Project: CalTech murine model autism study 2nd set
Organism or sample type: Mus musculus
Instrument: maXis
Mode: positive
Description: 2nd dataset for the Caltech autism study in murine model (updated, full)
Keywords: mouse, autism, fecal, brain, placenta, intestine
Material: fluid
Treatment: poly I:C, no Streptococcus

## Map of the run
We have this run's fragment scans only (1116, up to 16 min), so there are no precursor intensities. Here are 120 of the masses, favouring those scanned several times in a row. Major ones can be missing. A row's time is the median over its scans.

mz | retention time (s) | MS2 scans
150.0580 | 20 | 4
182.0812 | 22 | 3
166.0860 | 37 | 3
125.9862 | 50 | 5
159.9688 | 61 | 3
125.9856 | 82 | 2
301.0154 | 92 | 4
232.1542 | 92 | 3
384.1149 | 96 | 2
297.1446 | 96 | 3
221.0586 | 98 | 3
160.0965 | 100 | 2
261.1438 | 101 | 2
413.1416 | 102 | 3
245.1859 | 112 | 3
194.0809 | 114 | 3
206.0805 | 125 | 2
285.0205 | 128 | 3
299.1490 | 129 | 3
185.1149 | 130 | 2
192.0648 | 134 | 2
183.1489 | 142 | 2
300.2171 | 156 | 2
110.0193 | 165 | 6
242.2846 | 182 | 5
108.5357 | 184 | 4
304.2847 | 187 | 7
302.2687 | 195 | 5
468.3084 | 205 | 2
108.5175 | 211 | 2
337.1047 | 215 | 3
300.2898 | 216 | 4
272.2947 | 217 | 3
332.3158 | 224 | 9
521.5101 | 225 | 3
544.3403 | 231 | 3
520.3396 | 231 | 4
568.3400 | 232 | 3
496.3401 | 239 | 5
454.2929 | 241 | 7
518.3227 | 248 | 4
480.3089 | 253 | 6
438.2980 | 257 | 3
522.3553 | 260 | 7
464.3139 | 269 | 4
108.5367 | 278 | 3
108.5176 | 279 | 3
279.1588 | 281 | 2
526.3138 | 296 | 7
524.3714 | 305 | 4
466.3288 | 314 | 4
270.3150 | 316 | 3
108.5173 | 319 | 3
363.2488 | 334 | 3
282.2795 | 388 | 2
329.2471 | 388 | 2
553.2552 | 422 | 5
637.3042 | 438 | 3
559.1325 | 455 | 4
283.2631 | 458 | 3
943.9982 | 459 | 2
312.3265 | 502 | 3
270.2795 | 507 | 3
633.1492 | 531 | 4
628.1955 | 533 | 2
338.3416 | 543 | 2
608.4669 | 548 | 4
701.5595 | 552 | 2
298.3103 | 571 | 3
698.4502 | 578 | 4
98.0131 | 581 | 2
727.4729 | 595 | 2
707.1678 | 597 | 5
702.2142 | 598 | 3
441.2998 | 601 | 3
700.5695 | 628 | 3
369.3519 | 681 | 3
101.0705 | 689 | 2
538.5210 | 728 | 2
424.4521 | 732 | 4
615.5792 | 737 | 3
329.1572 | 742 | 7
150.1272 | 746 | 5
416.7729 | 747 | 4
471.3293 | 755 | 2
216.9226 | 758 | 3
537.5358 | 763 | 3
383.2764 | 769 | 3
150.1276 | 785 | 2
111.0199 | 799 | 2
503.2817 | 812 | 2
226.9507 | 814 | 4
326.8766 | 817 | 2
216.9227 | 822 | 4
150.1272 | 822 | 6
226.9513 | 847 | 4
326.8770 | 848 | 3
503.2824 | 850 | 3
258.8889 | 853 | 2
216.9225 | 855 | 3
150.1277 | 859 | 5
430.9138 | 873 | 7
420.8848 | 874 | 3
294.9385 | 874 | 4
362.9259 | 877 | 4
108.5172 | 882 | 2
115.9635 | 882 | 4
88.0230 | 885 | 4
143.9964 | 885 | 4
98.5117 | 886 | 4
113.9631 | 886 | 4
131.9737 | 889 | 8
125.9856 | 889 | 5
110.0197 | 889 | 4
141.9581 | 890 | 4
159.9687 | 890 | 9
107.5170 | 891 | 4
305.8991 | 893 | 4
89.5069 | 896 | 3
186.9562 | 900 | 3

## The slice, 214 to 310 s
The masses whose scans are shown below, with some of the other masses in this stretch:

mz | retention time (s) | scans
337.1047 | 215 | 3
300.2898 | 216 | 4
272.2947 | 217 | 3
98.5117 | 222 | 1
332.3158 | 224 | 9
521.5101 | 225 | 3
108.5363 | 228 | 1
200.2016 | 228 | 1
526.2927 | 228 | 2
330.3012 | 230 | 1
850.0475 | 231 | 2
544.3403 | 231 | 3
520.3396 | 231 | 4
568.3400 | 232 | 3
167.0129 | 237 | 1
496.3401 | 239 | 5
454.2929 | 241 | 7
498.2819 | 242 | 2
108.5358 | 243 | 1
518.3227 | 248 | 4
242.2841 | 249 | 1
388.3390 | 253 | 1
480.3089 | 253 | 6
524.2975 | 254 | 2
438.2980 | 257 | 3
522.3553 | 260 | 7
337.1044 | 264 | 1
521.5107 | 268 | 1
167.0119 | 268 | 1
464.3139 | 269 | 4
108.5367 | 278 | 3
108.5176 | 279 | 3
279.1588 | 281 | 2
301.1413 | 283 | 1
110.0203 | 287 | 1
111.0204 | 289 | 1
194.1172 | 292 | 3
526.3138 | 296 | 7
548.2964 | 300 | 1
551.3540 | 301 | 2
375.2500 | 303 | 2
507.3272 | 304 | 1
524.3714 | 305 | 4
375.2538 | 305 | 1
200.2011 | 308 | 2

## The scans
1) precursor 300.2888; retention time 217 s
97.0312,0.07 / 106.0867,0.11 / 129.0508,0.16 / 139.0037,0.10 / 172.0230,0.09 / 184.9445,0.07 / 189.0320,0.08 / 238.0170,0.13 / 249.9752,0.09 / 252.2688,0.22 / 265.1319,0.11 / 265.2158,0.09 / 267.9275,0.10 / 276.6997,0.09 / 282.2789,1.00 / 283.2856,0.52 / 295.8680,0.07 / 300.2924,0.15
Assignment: Composition C18H38NO2+; not identified further.
Peaks:
300.2924: precursor
282.2789: C18H36NO+
252.2688: C17H34N+
106.0867: C4H12NO2+

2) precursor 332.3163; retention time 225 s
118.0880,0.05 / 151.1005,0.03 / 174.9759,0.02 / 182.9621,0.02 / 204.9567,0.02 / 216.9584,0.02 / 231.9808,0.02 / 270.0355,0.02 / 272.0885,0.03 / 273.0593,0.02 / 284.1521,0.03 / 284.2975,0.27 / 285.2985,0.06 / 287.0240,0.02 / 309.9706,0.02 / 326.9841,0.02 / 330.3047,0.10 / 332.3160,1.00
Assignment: Ion formula probably C19H42NO3+.
Peaks:
332.3160: precursor
284.2975: C18H38NO+

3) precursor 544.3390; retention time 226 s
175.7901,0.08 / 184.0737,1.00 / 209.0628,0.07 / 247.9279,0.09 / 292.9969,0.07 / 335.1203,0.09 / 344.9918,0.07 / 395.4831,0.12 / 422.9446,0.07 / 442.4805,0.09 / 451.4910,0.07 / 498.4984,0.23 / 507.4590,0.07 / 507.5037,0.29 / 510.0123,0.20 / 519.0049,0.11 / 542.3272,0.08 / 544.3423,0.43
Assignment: A weak lead: LPC 20:4, C28H50NO7P, [M+H]+.
Peaks:
544.3423: precursor
184.0737: C5H15NO4P+

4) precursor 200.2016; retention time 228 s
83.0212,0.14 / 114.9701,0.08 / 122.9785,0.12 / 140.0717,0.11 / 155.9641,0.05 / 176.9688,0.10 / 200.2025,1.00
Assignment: Ion formula probably C12H26NO+.

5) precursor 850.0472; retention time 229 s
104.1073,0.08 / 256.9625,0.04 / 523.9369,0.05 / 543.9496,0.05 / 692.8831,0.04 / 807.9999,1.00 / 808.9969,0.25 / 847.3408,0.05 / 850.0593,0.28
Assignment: Precursor loses C3H6 to 807.9999.

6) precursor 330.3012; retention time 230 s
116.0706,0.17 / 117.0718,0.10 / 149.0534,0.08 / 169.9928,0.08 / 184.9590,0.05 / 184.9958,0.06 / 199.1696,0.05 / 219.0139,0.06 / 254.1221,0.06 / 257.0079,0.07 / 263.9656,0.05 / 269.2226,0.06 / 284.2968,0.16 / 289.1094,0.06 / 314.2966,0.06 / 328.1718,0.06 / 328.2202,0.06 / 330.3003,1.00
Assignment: Ion formula probably C19H40NO3+.

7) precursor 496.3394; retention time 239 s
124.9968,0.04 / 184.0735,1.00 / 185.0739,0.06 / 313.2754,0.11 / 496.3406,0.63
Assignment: Composition C24H51NO7P+; not identified further.
Peaks:
496.3406: precursor
313.2754: C19H37O3+
184.0735: C5H15NO4P+

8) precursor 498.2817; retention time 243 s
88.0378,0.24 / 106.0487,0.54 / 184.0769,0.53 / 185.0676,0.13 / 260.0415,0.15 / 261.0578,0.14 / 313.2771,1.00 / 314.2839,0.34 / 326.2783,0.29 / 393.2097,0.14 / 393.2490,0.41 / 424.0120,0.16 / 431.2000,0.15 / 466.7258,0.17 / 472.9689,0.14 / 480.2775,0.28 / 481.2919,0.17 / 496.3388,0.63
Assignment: Ion formula probably C22H45NO9P+. A better scan would help confirm this.

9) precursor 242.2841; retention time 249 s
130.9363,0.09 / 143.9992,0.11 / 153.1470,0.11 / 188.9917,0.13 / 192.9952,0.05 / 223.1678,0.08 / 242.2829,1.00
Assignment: Ion formula probably C16H36N+.

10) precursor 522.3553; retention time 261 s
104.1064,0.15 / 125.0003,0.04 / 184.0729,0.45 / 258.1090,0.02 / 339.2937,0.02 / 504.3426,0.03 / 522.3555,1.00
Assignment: Fragments are those of a lysophosphatidylcholine. Mass fits LPC 18:1, C26H52NO7P, as [M+H]+.
Peaks:
522.3555: precursor
504.3426: C26H51NO6P+
258.1090: C8H21NO6P+
184.0729: C5H15NO4P+
125.0003: C2H6O4P+
104.1064: C5H14NO+

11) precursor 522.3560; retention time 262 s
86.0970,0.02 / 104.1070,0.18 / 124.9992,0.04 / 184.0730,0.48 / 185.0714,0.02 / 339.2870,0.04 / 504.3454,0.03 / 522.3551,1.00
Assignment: Fragments are those of a lysophosphatidylcholine. Mass fits LPC 18:1, C26H52NO7P, as [M+H]+.
Peaks:
522.3551: precursor
504.3454: C26H51NO6P+
184.0730: C5H15NO4P+
124.9992: C2H6O4P+
104.1070: C5H14NO+
86.0970: C5H12N+

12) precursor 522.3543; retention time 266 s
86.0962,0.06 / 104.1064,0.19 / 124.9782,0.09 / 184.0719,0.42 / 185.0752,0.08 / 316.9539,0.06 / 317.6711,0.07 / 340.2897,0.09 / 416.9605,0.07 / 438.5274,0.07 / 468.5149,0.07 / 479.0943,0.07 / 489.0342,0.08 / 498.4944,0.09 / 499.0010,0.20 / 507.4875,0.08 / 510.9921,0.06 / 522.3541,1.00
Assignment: Fragments are those of a lysophosphatidylcholine. Mass fits LPC 18:1, C26H52NO7P, as [M+H]+.
Peaks:
522.3541: precursor
104.1064: C5H14NO+
86.0962: C5H12N+

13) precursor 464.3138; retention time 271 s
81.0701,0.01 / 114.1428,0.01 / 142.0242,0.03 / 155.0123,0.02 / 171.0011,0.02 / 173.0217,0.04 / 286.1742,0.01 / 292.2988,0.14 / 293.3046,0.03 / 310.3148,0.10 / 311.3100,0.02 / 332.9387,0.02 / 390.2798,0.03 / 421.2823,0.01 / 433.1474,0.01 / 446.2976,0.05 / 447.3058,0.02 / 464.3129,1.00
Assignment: A weak lead: LPE O-18:2, C23H46NO6P, [M+H]+.

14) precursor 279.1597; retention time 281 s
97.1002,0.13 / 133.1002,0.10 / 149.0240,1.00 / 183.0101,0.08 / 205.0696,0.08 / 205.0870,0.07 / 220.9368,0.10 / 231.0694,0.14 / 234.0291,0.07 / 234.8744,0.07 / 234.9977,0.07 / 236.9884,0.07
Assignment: Tentatively Dibutyl phthalate, CCCCOC(=O)c1ccccc1C(=O)OCCCC or a related isomer (C16H22O4, [M+H]+).
Ranked candidates for C16H22O4 [M+H]+:
Dibutyl phthalate, CCCCOC(=O)c1ccccc1C(=O)OCCCC: 13%
Butyl isobutyl phthalate, CCCCOC(=O)c1ccccc1C(=O)OCC(C)C: 9%
not listed: 78%
Peaks:
205.0870: C12H13O3+
149.0240: C8H5O3+
133.1002: C10H13+
97.1002: C7H13+

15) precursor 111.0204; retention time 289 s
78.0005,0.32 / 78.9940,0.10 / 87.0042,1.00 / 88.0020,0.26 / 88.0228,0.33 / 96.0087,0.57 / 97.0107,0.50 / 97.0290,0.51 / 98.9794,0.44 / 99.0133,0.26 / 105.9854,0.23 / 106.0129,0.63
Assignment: Precursor loses CH4O to 78.9940.

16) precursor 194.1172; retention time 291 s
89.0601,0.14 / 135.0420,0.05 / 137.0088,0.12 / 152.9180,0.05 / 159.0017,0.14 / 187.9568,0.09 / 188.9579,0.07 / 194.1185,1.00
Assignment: Ion formula probably C11H16NO2+. A better scan would help confirm this.

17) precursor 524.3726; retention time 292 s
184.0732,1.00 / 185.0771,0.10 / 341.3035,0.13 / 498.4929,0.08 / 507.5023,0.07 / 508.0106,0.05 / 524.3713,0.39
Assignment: Composition C26H55NO7P+; not identified further.
Peaks:
524.3713: precursor
341.3035: C21H41O3+
184.0732: C5H15NO4P+

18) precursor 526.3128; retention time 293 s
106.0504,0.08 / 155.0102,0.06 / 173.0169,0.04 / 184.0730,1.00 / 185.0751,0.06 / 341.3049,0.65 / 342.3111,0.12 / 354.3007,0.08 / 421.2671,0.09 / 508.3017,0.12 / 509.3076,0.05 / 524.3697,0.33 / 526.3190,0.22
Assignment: [M+H]+ of LPS 18:0, C24H48NO9P.
Peaks:
526.3190: precursor
508.3017: C24H47NO8P+
354.3007: C21H40NO3+
341.3049: C21H41O3+
184.0730: C5H15NO4P+
155.0102: C3H8O5P+
106.0504: C3H8NO3+

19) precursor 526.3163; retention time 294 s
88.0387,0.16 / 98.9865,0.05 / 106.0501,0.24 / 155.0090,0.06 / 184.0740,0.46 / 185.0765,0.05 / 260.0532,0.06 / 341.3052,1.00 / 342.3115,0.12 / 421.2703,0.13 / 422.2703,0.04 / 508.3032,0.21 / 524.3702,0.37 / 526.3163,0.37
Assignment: [M+H]+ of LPS 18:0, C24H48NO9P.
Peaks:
526.3163: precursor
508.3032: C24H47NO8P+
422.2703: C20H41NO6P+
421.2703: C21H42O6P+
341.3052: C21H41O3+
260.0532: C6H15NO8P+
184.0740: C5H15NO4P+
106.0501: C3H8NO3+
88.0387: C3H6NO2+

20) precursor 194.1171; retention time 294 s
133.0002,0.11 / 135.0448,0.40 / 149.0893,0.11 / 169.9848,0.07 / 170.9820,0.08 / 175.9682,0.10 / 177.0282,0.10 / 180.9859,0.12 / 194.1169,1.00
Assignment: Ion formula probably C11H16NO2+.

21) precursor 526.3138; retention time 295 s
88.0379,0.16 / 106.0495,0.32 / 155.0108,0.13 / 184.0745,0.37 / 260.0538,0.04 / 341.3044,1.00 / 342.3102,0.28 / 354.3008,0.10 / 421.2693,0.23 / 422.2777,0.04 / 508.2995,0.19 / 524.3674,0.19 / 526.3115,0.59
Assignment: Likely the lipid LPS 18:0 (C24H48NO9P, [M+H]+).
Peaks:
526.3115: precursor
421.2693: C21H42O6P+
354.3008: C21H40NO3+
341.3044: C21H41O3+
184.0745: C5H15NO4P+
155.0108: C3H8O5P+
106.0495: C3H8NO3+

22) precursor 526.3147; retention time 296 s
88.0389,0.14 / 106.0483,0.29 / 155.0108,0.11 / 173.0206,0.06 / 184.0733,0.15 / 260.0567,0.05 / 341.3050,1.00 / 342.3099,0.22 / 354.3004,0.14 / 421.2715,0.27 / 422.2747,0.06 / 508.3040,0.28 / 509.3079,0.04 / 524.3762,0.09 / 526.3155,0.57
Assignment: [M+H]+ of LPS 18:0, C24H48NO9P.
Peaks:
526.3155: precursor
508.3040: C24H47NO8P+
421.2715: C21H42O6P+
354.3004: C21H40NO3+
341.3050: C21H41O3+
184.0733: C5H15NO4P+
173.0206: C3H10O6P+
155.0108: C3H8O5P+
88.0389: C3H6NO2+

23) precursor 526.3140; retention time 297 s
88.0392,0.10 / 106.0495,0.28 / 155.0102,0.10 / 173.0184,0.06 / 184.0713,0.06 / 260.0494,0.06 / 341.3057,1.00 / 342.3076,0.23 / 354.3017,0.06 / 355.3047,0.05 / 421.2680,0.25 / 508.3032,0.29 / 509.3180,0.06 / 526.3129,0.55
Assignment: [M+H]+ of LPS 18:0, C24H48NO9P.
Peaks:
526.3129: precursor
508.3032: C24H47NO8P+
354.3017: C21H40NO3+
341.3057: C21H41O3+
155.0102: C3H8O5P+
106.0495: C3H8NO3+
88.0392: C3H6NO2+

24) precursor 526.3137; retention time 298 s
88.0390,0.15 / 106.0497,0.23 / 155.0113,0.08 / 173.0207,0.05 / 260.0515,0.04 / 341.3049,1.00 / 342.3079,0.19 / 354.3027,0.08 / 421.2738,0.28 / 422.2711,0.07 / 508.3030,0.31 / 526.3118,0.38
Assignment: [M+H]+ of LPS 18:0, C24H48NO9P.
Peaks:
526.3118: precursor
508.3030: C24H47NO8P+
421.2738: C21H42O6P+
354.3027: C21H40NO3+
341.3049: C21H41O3+
173.0207: C3H10O6P+
155.0113: C3H8O5P+
106.0497: C3H8NO3+
88.0390: C3H6NO2+

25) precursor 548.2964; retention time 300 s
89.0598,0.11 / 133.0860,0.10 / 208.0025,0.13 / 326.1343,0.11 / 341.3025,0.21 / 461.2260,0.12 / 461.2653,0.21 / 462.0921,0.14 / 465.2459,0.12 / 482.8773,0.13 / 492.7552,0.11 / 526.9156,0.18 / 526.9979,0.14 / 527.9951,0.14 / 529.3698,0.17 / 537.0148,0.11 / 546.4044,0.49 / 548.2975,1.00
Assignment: Appears at about the same time as scan 18, and the two masses fit one molecule, C24H48NO9P, as [M+H]+ there and [M+Na]+ here. The ion is then C24H48NNaO9P+.

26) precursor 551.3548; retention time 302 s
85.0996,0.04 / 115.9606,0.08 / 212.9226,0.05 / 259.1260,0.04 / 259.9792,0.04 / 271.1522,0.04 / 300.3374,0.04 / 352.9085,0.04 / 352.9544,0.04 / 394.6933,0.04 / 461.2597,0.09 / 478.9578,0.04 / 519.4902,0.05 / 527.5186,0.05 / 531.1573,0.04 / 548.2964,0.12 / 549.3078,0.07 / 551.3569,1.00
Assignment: Ion formula probably C29H52NaO8+. Another ion of the same compound would help confirm this.

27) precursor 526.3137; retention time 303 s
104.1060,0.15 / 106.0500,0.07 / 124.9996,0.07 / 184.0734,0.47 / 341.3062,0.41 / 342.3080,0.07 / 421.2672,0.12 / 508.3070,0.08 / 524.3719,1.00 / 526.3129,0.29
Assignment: Composition C24H49NO9P+; not identified further.

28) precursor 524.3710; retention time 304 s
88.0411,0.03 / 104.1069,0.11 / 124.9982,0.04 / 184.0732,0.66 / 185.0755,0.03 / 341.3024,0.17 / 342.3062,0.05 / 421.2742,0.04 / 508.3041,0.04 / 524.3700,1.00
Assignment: [M+H]+ of LPC 18:0, C26H54NO7P (rule-based lipid annotation).
Peaks:
524.3700: precursor
421.2742: C21H42O6P+
184.0732: C5H15NO4P+
104.1069: C5H14NO+

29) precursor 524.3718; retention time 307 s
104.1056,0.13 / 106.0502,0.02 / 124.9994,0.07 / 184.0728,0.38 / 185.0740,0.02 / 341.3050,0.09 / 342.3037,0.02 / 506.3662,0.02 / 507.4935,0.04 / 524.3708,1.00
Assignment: Composition C26H55NO7P+; not identified further.
Peaks:
524.3708: precursor
341.3050: C21H41O3+
184.0728: C5H15NO4P+
124.9994: C2H6O4P+
106.0502: C3H8NO3+

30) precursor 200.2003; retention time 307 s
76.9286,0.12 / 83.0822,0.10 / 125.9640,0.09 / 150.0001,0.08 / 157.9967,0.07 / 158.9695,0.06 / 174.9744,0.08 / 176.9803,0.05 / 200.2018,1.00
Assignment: Ion formula probably C12H26NO+. A better scan would help confirm this.

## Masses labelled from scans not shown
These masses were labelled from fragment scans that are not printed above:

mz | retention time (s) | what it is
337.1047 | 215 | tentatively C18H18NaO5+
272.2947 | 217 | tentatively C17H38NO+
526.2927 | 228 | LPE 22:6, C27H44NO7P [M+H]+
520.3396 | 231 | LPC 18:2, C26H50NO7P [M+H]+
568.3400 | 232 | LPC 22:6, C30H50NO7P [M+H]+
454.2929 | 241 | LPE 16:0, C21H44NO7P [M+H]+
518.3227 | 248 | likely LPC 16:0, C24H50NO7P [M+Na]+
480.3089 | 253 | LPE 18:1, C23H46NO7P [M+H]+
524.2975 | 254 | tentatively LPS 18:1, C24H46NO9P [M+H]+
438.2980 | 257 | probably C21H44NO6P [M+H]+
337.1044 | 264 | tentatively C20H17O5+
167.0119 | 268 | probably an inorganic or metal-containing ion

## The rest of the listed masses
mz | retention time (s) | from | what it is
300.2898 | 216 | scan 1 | C18H38NO2+
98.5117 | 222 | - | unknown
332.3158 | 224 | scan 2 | tentatively C19H42NO3+
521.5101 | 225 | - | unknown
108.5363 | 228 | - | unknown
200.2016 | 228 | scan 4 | tentatively C12H26NO+
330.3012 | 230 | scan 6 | tentatively C19H40NO3+
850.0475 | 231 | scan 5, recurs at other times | unknown (perhaps background, or a peak's tail)
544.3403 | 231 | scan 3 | tentatively LPC 20:4, C28H50NO7P [M+H]+
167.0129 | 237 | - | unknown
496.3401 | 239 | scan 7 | C24H51NO7P+
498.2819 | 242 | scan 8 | tentatively C22H45NO9P+
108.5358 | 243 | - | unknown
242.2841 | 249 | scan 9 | tentatively C16H36N+
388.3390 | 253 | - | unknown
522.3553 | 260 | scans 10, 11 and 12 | LPC 18:1, C26H52NO7P [M+H]+
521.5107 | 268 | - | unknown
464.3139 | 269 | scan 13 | tentatively LPE O-18:2, C23H46NO6P [M+H]+
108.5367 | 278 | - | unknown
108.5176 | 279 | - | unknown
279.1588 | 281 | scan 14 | tentatively Dibutyl phthalate or an isomer, C16H22O4 [M+H]+, usually a lab contaminant
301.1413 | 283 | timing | probably [M+Na]+ of the molecule that gives 279.1588 (tentatively Dibutyl phthalate or an isomer), usually a lab contaminant
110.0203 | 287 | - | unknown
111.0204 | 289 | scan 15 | unknown
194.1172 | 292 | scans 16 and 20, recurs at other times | tentatively C11H16NO2+ (perhaps background, or a peak's tail)
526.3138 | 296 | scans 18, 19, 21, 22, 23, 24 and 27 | LPS 18:0, C24H48NO9P [M+H]+
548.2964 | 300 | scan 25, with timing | probably [M+Na]+ of the molecule that gives 526.3138 (LPS 18:0)
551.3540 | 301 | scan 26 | tentatively C29H52NaO8+
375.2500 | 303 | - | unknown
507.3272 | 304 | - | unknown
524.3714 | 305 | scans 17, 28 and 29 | LPC 18:0, C26H54NO7P [M+H]+
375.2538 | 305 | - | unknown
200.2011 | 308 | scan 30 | tentatively C12H26NO+

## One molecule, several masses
- At 281 s, 2 masses probably come from one molecule, tentatively Dibutyl phthalate or an isomer (C16H22O4), usually a lab contaminant: 279.1588 [M+H]+ and 301.1413 [M+Na]+.
- At 296 s, 2 masses probably come from one molecule, LPS 18:0 (C24H48NO9P): 526.3138 [M+H]+ and 548.2964 [M+Na]+.